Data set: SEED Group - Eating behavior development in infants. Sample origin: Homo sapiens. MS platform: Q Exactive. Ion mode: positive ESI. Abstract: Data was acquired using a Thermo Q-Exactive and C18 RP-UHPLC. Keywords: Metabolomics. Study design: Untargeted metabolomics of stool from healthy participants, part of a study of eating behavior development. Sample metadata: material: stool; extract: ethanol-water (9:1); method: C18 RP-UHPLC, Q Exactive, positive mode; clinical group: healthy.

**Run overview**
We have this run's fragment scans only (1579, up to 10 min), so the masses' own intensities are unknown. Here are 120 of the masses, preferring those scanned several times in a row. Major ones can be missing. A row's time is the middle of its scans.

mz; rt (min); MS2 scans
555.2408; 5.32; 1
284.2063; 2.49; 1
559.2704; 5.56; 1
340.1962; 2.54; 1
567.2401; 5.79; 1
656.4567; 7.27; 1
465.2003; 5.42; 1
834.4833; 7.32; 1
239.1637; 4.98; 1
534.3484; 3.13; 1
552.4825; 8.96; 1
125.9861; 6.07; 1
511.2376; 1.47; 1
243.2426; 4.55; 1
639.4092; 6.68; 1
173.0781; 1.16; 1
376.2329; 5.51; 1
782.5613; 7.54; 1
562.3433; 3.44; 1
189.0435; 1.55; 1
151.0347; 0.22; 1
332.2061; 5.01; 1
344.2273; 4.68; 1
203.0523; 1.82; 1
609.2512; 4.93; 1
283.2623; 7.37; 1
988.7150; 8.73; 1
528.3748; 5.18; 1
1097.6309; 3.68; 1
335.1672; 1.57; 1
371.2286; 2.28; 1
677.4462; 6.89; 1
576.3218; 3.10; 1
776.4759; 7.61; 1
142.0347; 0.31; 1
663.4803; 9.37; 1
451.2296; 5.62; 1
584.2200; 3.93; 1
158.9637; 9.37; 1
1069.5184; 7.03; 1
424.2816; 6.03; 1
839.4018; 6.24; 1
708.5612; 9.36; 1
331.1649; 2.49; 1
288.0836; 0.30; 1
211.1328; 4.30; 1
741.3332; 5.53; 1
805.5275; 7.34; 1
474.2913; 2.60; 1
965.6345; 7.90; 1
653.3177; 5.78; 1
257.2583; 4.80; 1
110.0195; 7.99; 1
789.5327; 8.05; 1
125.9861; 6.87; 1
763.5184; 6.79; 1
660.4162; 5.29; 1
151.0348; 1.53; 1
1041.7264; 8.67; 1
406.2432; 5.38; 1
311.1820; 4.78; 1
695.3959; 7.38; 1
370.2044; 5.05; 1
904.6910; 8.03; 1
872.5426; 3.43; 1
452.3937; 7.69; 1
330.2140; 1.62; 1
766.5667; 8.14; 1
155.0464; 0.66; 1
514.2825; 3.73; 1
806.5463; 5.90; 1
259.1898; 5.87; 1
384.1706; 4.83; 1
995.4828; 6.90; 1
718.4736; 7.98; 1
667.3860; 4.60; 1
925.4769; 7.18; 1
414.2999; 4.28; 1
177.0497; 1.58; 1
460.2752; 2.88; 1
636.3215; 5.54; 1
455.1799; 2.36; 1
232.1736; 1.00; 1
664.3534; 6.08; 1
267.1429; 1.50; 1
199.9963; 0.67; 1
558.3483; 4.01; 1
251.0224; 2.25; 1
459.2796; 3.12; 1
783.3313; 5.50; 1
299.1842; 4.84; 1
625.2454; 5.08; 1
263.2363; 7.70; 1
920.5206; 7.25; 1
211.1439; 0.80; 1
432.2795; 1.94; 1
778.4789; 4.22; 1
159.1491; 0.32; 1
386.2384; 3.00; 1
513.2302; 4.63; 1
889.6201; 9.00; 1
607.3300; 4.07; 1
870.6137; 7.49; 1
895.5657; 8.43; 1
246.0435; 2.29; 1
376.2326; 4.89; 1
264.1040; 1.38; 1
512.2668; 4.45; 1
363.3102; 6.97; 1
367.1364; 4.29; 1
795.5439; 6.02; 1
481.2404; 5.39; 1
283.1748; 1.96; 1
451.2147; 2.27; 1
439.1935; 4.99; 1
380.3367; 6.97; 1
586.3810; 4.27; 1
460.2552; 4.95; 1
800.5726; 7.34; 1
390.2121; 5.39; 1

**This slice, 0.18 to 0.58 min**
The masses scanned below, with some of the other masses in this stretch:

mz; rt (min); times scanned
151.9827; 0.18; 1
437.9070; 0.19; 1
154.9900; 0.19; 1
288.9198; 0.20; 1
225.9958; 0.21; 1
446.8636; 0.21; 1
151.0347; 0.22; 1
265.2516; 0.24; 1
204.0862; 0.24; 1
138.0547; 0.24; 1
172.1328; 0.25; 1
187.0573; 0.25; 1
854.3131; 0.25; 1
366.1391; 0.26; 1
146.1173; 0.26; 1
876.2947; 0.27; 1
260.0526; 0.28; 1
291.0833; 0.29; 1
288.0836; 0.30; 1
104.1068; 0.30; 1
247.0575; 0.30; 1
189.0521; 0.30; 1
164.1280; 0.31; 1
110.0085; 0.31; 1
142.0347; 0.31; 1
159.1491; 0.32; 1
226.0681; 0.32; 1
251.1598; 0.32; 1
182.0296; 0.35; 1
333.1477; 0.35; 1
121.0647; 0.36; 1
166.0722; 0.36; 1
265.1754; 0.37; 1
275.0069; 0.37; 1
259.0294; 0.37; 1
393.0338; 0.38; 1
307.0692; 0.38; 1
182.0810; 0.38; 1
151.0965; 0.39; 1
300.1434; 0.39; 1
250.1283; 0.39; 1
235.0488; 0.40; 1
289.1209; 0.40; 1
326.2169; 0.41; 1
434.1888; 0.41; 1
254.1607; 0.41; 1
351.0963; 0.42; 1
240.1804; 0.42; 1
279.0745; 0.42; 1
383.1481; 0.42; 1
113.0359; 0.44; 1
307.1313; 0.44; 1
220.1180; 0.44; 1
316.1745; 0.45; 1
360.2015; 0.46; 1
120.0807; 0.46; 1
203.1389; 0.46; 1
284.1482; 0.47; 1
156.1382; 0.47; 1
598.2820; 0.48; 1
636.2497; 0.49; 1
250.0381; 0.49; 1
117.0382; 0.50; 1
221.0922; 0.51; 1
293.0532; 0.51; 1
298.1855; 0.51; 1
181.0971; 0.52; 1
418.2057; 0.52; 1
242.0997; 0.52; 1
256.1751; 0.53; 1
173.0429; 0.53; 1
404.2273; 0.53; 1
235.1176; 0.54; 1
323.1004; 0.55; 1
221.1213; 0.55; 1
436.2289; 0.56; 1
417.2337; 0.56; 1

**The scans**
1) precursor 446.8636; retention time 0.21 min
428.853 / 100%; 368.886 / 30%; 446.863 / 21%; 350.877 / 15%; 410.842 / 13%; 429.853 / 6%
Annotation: Reads as inorganic or metal-containing ion. Estimated probability 0.80.

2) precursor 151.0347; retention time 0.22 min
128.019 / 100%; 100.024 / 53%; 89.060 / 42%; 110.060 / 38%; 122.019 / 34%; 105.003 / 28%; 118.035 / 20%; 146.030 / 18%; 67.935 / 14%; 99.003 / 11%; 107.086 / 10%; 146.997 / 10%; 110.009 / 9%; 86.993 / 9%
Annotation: Probably not a sample metabolite as such: magnesium adduct ion, MgC5H7N2O2+. This scan alone may not settle the call. Estimated probability 0.77.

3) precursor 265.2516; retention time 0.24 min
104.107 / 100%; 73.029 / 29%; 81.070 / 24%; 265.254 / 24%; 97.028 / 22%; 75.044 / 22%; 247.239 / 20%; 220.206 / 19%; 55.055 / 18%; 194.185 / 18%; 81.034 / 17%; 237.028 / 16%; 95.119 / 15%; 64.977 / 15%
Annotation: Tentative composition C18H33O+. This scan alone may not settle the call. Some main peaks are unassigned, so the spectrum may be mixed.

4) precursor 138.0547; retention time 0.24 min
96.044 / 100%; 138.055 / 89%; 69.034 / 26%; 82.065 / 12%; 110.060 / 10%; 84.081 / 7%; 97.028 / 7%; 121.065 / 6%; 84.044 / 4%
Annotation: Ion formula C7H8NO2+; adduct and structure open. Possibly formed in the source. Estimated probability 1.00.
Peak formulas, by exact mass:
  m/z 138.055 C7H8NO2+ precursor
  m/z 110.060 C6H8NO+
  m/z 97.028 C5H5O2+
  m/z 96.044 C5H6NO+
  m/z 84.044 C4H6NO+
  m/z 82.065 C5H8N+
  m/z 69.034 C4H5O+

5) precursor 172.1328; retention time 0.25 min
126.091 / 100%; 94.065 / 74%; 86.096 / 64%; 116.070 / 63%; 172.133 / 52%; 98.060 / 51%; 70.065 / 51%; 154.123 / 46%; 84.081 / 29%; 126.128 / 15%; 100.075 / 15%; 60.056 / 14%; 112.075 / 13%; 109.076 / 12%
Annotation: Ion C9H18NO2+, likely [M+H]+ of C9H17NO2; structure open. Estimated probability 0.79.
Peak formulas, by exact mass:
  m/z 172.133 C9H18NO2+ precursor
  m/z 154.123 C9H16NO+
  m/z 126.128 C8H16N+
  m/z 126.091 C7H12NO+
  m/z 116.070 C5H10NO2+
  m/z 112.075 C6H10NO+
  m/z 100.075 C5H10NO+
  m/z 98.060 C5H8NO+
  m/z 94.065 C6H8N+
  m/z 86.096 C5H12N+
  m/z 84.081 C5H10N+
  m/z 70.065 C4H8N+

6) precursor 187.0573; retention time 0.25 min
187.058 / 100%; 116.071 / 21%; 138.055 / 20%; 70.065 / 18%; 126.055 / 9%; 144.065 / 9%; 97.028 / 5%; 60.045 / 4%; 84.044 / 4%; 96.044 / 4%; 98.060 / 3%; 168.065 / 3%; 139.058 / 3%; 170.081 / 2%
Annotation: Small ions: 96.044 C5H6NO+, 84.044 C4H6NO+. Commonly read as 84.044 (glutamate or glutamine fragment), though other structures fit.

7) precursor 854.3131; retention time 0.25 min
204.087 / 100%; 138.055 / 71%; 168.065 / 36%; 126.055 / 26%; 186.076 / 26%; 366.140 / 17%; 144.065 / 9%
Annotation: Ion C32H56NO25+, likely [M+H]+ of C32H55NO25; structure open. Estimated probability 0.99. Class: Organooxygen compounds.
Peak formulas, by exact mass:
  m/z 366.140 C14H24NO10+
  m/z 204.087 C8H14NO5+
  m/z 186.076 C8H12NO4+
  m/z 168.065 C8H10NO3+
  m/z 144.065 C6H10NO3+
  m/z 138.055 C7H8NO2+
  m/z 126.055 C6H8NO2+
Candidates for C32H55NO25 [M+H]+, with the chance of each:
  CC(=O)NC1C(OC2C(O)C(CO)OC(OC3C(CO)OC(O)C(O)C3O)C2O)OC(CO)C(OC2OC(C)C(O)C(O)C2O)C1OC1OC(CO)C(O)C(O)C1O, p=0.05
  Glycan LNFP III, CC(=O)NC1C(OC2C(O)C(CO)OC(OC3C(CO)OC(O)C(O)C3O)C2O)OC(CO)C(OC2OC(CO)C(O)C(O)C2O)C1OC1OC(C)C(O)C(O)C1O, p=0.05
  CC(=O)NC1C(OC2C(CO)OC(OC3C(CO)OC(O)C(O)C3O)C(O)C2O)OC(CO)C(OC2OC(CO)C(O)C(O)C2O)C1OC1OC(C)C(O)C(O)C1O, p=0.04
  Lacto-N-fucopentaose-2, CC(=O)NC1C(OC2C(O)C(CO)OC(OC(C(O)CO)C(O)C(O)C=O)C2O)OC(CO)C(OC2OC(C)C(O)C(O)C2O)C1OC1OC(CO)C(O)C(O)C1O, p=0.04
  something else, p=0.82

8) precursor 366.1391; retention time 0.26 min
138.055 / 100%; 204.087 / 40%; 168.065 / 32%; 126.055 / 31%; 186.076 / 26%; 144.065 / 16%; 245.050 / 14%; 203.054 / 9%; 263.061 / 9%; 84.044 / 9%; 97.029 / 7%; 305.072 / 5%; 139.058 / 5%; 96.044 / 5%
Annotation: Ion formula C14H24NO10+; adduct and structure open. Estimated probability 1.00.
Peak formulas, by exact mass:
  m/z 245.050 C6H13O10+
  m/z 204.087 C8H14NO5+
  m/z 203.054 C8H11O6+
  m/z 186.076 C8H12NO4+
  m/z 168.065 C8H10NO3+
  m/z 144.065 C6H10NO3+
  m/z 138.055 C7H8NO2+
  m/z 126.055 C6H8NO2+
  m/z 97.029 C5H5O2+
  m/z 96.044 C5H6NO+
  m/z 84.044 C4H6NO+

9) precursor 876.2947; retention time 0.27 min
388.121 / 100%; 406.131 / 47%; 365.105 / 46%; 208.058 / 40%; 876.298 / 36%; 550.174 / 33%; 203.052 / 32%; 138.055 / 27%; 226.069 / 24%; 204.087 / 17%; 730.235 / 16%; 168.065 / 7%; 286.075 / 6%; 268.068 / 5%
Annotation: Comes out with scan 7, and the two masses fit one molecule, C32H55NO25, as [M+H]+ there and [M+Na]+ here. So this ion is probably C32H55NNaO25+.
Peak formulas, by exact mass:
  m/z 876.298 C32H55NNaO25+ precursor
  m/z 550.174 C20H33NNaO15+
  m/z 406.131 C14H25NNaO11+
  m/z 388.121 C14H23NNaO10+
  m/z 365.105 C12H22NaO11+
  m/z 226.069 C8H13NNaO5+
  m/z 208.058 C8H11NNaO4+
  m/z 204.087 C8H14NO5+
  m/z 203.052 C6H12NaO6+
  m/z 168.065 C8H10NO3+
  m/z 138.055 C7H8NO2+
Candidates for C32H55NO25 [M+Na]+, with the chance of each:
  Lacto-N-fucopentaose V, CC(=O)NC1C(OC2C(O)C(CO)OC(OC(C(O)CO)C(OC3OC(C)C(O)C(O)C3O)C(O)C=O)C2O)OC(CO)C(O)C1OC1OC(CO)C(O)C(O)C1O, p=0.20
  CC(=O)NC1C(OC2C(O)C(CO)OC(OC3C(CO)OC(O)C(O)C3OC3OC(C)C(O)C(O)C3O)C2O)OC(CO)C(O)C1OC1OC(CO)C(O)C(O)C1O, p=0.17
  CC(=O)NC1C(OC2C(O)C(CO)OC(OC3C(CO)OC(O)C(O)C3O)C2O)OC(CO)C(OC2OC(C)C(O)C(O)C2O)C1OC1OC(CO)C(O)C(O)C1O, p=0.11
  CC(=O)NC1C(OC2C(O)C(CO)OC(OC3C(CO)OC(OC4OC(C)C(O)C(O)C4O)C(O)C3O)C2O)OC(CO)C(O)C1OC1OC(CO)C(O)C(O)C1O, p=0.06
  something else, p=0.46

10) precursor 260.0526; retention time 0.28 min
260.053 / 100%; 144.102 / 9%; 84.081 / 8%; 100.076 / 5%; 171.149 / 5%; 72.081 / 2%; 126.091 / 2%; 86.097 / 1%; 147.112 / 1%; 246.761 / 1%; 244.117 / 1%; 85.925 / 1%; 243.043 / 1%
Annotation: Reads as inorganic or metal-containing ion. This scan alone may not settle the call. Estimated probability 0.78.

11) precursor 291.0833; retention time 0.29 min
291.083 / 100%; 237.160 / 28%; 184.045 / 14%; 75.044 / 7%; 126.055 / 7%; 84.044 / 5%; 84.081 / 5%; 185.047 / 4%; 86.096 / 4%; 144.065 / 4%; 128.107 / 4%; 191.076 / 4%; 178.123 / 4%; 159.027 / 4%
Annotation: Small ions: 144.065 C6H10NO3+, 128.107 C7H14NO+, 126.055 C6H8NO2+, 86.096 C5H12N+, 84.081 C5H10N+, 84.044 C4H6NO+, 75.044 C3H7O2+. Commonly read as 84.081 (lysine or pipecolate immonium), 84.044 (glutamate or glutamine fragment), though other structures fit.

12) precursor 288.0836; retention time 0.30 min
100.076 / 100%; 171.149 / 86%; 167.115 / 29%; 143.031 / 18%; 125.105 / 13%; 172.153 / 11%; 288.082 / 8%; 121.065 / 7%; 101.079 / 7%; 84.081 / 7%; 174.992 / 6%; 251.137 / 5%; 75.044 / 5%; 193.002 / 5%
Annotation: Small ions: 121.065 C8H9O+, 100.076 C5H10NO+, 84.081 C5H10N+.

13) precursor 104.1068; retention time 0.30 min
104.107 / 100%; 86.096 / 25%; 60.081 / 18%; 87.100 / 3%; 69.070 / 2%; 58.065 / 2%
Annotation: Ion formula C5H14NO+; adduct and structure open. Estimated probability 1.00.
Peak formulas, by exact mass:
  m/z 104.107 C5H14NO+ precursor
  m/z 86.096 C5H12N+
  m/z 69.070 C5H9+
  m/z 60.081 C3H10N+
  m/z 58.065 C3H8N+

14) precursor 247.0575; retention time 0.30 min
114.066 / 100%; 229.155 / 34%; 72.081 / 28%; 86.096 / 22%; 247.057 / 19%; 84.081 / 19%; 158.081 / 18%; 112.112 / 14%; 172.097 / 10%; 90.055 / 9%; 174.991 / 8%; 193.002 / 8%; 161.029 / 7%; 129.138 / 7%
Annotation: Small ions: 158.081 C7H12NO3+, 114.066 C4H8N3O+, 90.055 C3H8NO2+, 86.096 C5H12N+, 84.081 C5H10N+, 72.081 C4H10N+. Commonly read as 86.096 (leucine or isoleucine immonium), 84.081 (lysine or pipecolate immonium), though other structures fit.

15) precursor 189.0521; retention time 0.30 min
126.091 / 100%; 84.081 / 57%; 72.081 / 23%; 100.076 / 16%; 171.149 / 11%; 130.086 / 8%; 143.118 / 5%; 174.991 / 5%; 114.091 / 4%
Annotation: Small ions: 100.076 C5H10NO+, 84.081 C5H10N+, 72.081 C4H10N+. Commonly read as 84.081 (lysine or pipecolate immonium), though other structures fit.

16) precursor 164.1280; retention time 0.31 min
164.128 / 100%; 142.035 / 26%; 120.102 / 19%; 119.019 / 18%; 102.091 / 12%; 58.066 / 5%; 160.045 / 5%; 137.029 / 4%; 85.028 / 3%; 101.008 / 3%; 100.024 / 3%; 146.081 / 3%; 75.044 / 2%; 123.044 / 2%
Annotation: Tentative composition C7H18NO3+.

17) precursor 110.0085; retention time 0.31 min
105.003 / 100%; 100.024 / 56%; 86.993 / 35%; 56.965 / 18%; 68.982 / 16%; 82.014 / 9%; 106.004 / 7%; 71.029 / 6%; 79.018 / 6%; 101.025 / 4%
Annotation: Probably not a sample metabolite as such: magnesium adduct ion, MgC3H4NO2+. Estimated probability 0.96.

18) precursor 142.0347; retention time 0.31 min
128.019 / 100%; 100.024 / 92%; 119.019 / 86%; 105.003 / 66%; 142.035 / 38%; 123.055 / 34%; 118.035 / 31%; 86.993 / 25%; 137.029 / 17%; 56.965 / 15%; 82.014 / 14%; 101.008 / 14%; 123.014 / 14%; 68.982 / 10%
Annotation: Losses from the precursor: C2H2O to 100.024, C2H4O2 to 82.014.

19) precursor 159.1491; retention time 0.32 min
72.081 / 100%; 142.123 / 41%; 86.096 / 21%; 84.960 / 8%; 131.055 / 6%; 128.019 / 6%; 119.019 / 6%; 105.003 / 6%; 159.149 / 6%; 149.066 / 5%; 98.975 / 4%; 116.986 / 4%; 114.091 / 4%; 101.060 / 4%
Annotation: Tentatively C3:0 Cadaverine, CCC(=O)NCCCCCN (C8H18N2O, [M+H]+). This scan alone may not settle the call. Estimated probability 0.57.
Peak formulas, by exact mass:
  m/z 159.149 C8H19N2O+ precursor
  m/z 142.123 C8H16NO+
  m/z 114.091 C6H12NO+
  m/z 86.096 C5H12N+
  m/z 72.081 C4H10N+
Candidates for C8H18N2O [M+H]+, with the chance of each:
  C3:0 Cadaverine, CCC(=O)NCCCCCN, p=0.57
  something else, p=0.43

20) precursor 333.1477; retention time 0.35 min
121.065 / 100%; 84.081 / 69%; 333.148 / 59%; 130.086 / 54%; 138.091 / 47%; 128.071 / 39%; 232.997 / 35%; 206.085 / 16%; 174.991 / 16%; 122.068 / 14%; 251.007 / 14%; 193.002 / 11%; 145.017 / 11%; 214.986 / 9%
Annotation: Small ions: 138.091 C8H12NO+, 130.086 C6H12NO2+, 128.071 C6H10NO2+, 121.065 C8H9O+, 84.081 C5H10N+. Commonly read as 84.081 (lysine or pipecolate immonium), though other structures fit. Candidate ion formulas, none certain: C14H25N2O5S+, score 0.16.

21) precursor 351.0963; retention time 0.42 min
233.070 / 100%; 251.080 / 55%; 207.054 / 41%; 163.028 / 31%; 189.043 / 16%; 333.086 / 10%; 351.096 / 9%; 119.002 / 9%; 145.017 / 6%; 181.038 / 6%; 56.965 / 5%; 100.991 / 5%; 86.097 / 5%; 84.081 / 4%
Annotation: Losses from the precursor: H2O to 333.086, C6H10O5 to 189.043. Candidate ion formulas, none certain: C11H19N4O7S+, score 0.47.

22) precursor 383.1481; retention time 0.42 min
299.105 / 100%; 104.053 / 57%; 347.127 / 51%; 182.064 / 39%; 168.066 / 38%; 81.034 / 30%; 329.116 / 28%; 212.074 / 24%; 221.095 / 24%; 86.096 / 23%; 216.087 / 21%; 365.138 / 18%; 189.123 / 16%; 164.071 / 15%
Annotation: Ion C14H27N2O8S+, likely [M+H]+ of C14H26N2O8S; structure open. Estimated probability 0.94. Class: Carboxylic acids and derivatives.
Peak formulas, by exact mass:
  m/z 365.138 C14H25N2O7S+
  m/z 347.127 C14H23N2O6S+
  m/z 329.116 C14H21N2O5S+
  m/z 299.105 C13H19N2O4S+
  m/z 221.095 C8H17N2O3S+
  m/z 216.087 C9H14NO5+
  m/z 189.123 C8H17N2O3+
  m/z 182.064 C9H12NOS+
  m/z 168.066 C8H10NO3+
  m/z 164.071 C9H10NO2+
  m/z 104.053 C4H10NS+
  m/z 86.096 C5H12N+
  m/z 81.034 C5H5O+
Candidates for C14H26N2O8S [M+H]+, with the chance of each:
  CSCCC(NCC(=O)C(O)C(O)C(O)CO)C(=O)NC(C)C(=O)O (in silico), p=0.09
  CSCCC(NC(=O)C(C)NCC(=O)C(O)C(O)C(O)CO)C(=O)O (in silico), p=0.03
  something else, p=0.88

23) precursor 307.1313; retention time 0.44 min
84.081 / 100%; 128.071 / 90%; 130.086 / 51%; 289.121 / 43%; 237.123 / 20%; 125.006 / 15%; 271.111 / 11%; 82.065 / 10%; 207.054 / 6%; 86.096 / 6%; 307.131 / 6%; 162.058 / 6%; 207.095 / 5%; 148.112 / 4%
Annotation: Ion C12H23N2O5S+, likely [M+H]+ of C12H22N2O5S; structure open. Estimated probability 0.86. Class: Carboxylic acids and derivatives.
Peak formulas, by exact mass:
  m/z 307.131 C12H23N2O5S+ precursor
  m/z 289.121 C12H21N2O4S+
  m/z 271.111 C12H19N2O3S+
  m/z 237.123 C12H17N2O3+
  m/z 207.095 C11H15N2S+
  m/z 162.058 C6H12NO2S+
  m/z 148.112 C10H14N+
  m/z 130.086 C6H12NO2+
  m/z 128.071 C6H10NO2+
  m/z 125.006 C6H5OS+
  m/z 86.096 C5H12N+
  m/z 84.081 C5H10N+
  m/z 82.065 C5H8N+

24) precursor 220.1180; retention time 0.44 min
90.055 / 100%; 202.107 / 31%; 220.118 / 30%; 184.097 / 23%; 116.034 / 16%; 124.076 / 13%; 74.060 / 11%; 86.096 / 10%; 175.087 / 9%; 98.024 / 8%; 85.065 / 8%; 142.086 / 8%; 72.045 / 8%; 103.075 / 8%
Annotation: [M+H]+, C9H17NO5, CC(C)(CO)C(O)C(=O)NCCC(=O)O, pantothenic acid [level 2]. Compound class: Organic oxygen compounds > Organooxygen compounds.
Peak formulas, by exact mass:
  m/z 220.118 C9H18NO5+ precursor
  m/z 202.107 C9H16NO4+
  m/z 184.097 C9H14NO3+
  m/z 142.086 C7H12NO2+
  m/z 124.076 C7H10NO+
  m/z 116.034 C4H6NO3+ from *C(=O)NCCC(=O)O
  m/z 103.075 C5H11O2+ from *C(O)C(C)(C)CO
  m/z 98.024 C4H4NO2+
  m/z 90.055 C3H8NO2+
  m/z 86.096 C5H12N+
  m/z 85.065 C5H9O+
  m/z 72.045 C3H6NO+

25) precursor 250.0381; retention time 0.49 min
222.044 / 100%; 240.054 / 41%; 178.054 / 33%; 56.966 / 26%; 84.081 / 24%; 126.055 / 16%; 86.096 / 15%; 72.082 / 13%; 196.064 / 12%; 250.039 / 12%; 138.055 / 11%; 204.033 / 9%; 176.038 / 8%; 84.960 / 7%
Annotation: Probably not a sample metabolite as such: calcium adduct ion, CaC10H12NO4+. This scan alone may not settle the call. Estimated probability 0.92.

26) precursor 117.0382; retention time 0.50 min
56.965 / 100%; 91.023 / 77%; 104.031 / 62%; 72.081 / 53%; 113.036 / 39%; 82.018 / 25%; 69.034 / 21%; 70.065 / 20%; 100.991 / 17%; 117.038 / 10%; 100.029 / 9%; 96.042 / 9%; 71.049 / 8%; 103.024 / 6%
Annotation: Small ions: 71.049 C4H7O+, 69.034 C4H5O+.

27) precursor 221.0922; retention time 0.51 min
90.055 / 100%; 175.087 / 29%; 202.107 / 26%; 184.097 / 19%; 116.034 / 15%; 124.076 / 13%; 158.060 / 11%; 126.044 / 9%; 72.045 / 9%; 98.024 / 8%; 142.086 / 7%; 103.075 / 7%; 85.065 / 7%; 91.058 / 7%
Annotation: Tentative composition C11H13N2O3+. Estimated probability 0.69.
Peak formulas, by exact mass:
  m/z 175.087 C10H11N2O+
  m/z 158.060 C10H8NO+
  m/z 124.076 C7H10NO+
  m/z 116.034 C4H6NO3+
  m/z 98.024 C4H4NO2+
  m/z 90.055 C3H8NO2+
  m/z 85.065 C5H9O+
  m/z 72.045 C3H6NO+
Candidates for C11H12N2O3 [M+H]+, with the chance of each:
  Oxindolylalanine, NC(CC1C(=O)Nc2ccccc21)C(=O)O, p=0.15
  something else, p=0.85

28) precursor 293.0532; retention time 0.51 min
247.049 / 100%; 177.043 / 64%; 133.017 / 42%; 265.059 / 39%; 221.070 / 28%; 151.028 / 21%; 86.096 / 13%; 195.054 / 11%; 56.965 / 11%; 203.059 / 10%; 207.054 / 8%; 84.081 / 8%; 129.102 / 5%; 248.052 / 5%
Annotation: Probably not a sample metabolite as such: calcium adduct ion, CaC9H17O8+. Estimated probability 0.74.

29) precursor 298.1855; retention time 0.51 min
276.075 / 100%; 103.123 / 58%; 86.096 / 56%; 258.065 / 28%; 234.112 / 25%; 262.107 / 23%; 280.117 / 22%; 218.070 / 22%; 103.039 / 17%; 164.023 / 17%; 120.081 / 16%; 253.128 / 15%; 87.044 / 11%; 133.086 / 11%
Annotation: Ion formula C12H28NO7+; adduct and structure open. This scan alone may not settle the call. Some main peaks are unassigned, so the spectrum may be mixed.

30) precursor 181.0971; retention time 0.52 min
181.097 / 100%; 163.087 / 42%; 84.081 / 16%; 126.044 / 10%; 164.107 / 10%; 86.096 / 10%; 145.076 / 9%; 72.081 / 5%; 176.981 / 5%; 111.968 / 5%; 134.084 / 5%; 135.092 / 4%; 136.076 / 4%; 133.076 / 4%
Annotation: Ion formula C9H13N2O2+; adduct and structure open. Estimated probability 0.99.
Peak formulas, by exact mass:
  m/z 181.097 C9H13N2O2+ precursor
  m/z 163.087 C9H11N2O+
  m/z 145.076 C9H9N2+
  m/z 136.076 C8H10NO+
  m/z 135.092 C8H11N2+
  m/z 134.084 C8H10N2+•
  m/z 84.081 C5H10N+
  m/z 72.081 C4H10N+

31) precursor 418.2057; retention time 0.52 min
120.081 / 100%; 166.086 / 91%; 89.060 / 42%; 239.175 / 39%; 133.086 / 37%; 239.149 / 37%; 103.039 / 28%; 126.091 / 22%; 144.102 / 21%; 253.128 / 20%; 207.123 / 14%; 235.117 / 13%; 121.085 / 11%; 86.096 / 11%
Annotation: Small ions: 144.102 C7H14NO2+, 126.091 C7H12NO+, 120.081 C8H10N+, 103.039 C4H7O3+, 89.060 C4H9O2+, 86.096 C5H12N+. Commonly read as 120.081 (phenylalanine immonium), 89.060 (polyethylene glycol unit), though other structures fit.

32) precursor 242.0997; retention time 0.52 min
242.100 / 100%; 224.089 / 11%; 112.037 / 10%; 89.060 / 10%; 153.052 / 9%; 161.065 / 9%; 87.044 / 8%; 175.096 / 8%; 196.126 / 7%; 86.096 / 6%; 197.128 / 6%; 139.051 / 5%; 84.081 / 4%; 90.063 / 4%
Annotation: Appears at about the same time as scan 24, and together they fit one molecule, C9H17NO5, as [M+H]+ there and [M+Na]+ here. That would make the ion C9H17NNaO5+.
Peak formulas, by exact mass:
  m/z 242.100 C9H17NNaO5+ precursor
  m/z 224.089 C9H15NNaO4+
  m/z 175.096 C8H15O4+
  m/z 153.052 C6H10NaO3+
  m/z 112.037 C3H7NNaO2+
  m/z 89.060 C4H9O2+
  m/z 87.044 C4H7O2+
  m/z 86.096 C5H12N+
  m/z 84.081 C5H10N+
Candidates for C9H17NO5 [M+Na]+, with the chance of each:
  pantothenic acid, CC(C)(CO)C(O)C(=O)NCCC(=O)O, p=0.28
  something else, p=0.72

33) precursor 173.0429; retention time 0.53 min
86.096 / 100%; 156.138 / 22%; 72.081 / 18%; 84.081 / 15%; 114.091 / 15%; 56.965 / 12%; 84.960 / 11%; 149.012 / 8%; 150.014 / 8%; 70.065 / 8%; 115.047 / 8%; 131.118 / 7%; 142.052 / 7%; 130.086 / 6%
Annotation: No annotation.

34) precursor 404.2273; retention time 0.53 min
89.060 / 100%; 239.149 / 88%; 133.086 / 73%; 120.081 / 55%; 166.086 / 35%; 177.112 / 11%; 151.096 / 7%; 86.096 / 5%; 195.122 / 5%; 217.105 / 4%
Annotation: Candidate ion formulas, none certain: C19H34NO8+, score 0.83. Assuming C19H34NO8+: peaks explained: 239.149 C10H23O6+, 195.122 C8H19O5+, 177.112 C8H17O4+, 166.086 C9H12NO2+, 151.096 C6H15O4+, 89.060 C4H9O2+.

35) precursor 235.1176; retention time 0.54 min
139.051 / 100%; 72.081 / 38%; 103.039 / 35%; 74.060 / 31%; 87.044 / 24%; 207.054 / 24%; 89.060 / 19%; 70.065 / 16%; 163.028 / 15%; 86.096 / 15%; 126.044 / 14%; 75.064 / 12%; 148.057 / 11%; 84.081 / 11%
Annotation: Losses from the precursor: C6H10O4 to 89.060. Small ions: 103.039 C4H7O3+, 89.060 C4H9O2+, 87.044 C4H7O2+, 86.096 C5H12N+, 84.081 C5H10N+, 74.060 C3H8NO+, 72.081 C4H10N+, 70.065 C4H8N+. Commonly read as 89.060 (polyethylene glycol unit), 70.065 (proline immonium), though other structures fit.

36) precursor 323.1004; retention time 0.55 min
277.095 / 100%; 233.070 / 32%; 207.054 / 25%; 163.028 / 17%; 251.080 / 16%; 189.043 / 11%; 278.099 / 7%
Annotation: Reads as metal adduct ion. Estimated probability 0.51.

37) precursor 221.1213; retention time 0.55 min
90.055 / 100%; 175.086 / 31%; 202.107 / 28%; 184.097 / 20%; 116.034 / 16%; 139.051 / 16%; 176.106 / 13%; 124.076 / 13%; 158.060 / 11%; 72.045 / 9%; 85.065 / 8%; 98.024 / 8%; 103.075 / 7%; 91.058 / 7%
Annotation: Tentatively pantothenic acid, CC(C)(CO)C(O)C(=O)NCCC(=O)O (C9H17NO5, [M+H]+). What was isolated is the M+1 isotope of that ion. Estimated probability 0.69.

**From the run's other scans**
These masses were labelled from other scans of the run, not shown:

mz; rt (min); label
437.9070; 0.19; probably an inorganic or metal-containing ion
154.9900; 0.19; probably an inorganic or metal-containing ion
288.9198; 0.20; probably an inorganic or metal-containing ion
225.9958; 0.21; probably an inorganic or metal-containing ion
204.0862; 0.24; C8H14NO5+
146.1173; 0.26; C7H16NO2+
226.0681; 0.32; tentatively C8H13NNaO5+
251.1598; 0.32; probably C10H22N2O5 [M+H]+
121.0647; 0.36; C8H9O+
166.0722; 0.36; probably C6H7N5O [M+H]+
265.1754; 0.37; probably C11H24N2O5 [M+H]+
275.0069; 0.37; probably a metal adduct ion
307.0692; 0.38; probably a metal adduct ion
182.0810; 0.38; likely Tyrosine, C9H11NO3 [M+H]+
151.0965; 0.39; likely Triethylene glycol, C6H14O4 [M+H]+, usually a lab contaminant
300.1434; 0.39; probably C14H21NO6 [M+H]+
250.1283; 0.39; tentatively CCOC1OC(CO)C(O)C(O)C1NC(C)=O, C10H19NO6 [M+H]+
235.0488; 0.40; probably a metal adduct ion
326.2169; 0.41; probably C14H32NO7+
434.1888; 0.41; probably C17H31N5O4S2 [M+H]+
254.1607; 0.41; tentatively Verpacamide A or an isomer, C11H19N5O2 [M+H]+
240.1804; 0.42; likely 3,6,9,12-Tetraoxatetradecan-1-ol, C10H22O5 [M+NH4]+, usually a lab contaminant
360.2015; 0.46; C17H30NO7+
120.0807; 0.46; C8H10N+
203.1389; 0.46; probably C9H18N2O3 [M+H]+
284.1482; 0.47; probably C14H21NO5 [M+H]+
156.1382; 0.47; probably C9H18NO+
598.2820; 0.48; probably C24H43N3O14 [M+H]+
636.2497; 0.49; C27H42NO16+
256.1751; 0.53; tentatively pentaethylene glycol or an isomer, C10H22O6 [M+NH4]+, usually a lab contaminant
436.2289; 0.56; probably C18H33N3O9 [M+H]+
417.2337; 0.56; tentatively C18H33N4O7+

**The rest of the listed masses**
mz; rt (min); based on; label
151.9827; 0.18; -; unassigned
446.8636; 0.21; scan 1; probably an inorganic or metal-containing ion
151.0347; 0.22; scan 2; probably a magnesium adduct ion
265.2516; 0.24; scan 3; tentatively C18H33O+ (the spectrum may be mixed)
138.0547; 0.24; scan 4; C7H8NO2+
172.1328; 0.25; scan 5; probably C9H17NO2 [M+H]+
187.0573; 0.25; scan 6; unassigned
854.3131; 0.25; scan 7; probably C32H55NO25 [M+H]+
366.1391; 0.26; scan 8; C14H24NO10+
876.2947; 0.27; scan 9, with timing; probably [M+Na]+ of the molecule that gives 854.3131 (C32H55NO25)
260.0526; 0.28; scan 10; probably an inorganic or metal-containing ion
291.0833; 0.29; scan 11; unassigned
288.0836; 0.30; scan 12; unassigned
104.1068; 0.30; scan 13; C5H14NO+
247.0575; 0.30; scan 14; unassigned
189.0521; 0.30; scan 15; unassigned
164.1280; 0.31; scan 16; tentatively C7H18NO3+
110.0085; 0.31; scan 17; probably a magnesium adduct ion
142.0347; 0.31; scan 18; unassigned
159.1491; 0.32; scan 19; tentatively C3:0 Cadaverine, C8H18N2O [M+H]+
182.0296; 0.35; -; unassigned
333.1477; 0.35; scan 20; unassigned
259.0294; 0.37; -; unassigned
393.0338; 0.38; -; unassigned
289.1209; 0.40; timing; probably [M+H-H2O]+ of the molecule that gives 307.1313 (C12H22N2O5S)
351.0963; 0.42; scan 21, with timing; probably [M+2Na-H]+ of the molecule that gives 307.1313 (C12H22N2O5S)
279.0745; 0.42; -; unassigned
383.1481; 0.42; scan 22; probably C14H26N2O8S [M+H]+
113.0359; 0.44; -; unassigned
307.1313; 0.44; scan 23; probably C12H22N2O5S [M+H]+
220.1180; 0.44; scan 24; putatively pantothenic acid, C9H17NO5 [M+H]+
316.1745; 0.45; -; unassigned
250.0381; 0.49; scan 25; probably a calcium adduct ion
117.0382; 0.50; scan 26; unassigned
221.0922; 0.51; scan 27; tentatively C11H13N2O3+
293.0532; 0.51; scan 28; probably a calcium adduct ion
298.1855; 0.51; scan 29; probably C12H28NO7+ (the spectrum may be mixed)
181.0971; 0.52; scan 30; C9H13N2O2+
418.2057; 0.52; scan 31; unassigned
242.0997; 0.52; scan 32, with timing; probably [M+Na]+ of the molecule that gives 220.1180 (putatively pantothenic acid)
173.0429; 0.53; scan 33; unassigned
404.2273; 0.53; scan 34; unassigned
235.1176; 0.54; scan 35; unassigned
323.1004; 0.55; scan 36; probably a metal adduct ion
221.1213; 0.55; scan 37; perhaps an isotope peak of C9H18NO5+

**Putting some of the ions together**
- At 0.25 min, 2 masses probably come from one molecule, C32H55NO25: 854.3131 [M+H]+ and 876.2947 [M+Na]+.
- At 0.44 min, 3 masses probably come from one molecule, C12H22N2O5S: 307.1313 [M+H]+, 289.1209 [M+H-H2O]+ and 351.0963 [M+2Na-H]+.
- At 0.44 min, 2 masses probably come from one molecule, putatively pantothenic acid (C9H17NO5): 220.1180 [M+H]+ and 242.0997 [M+Na]+.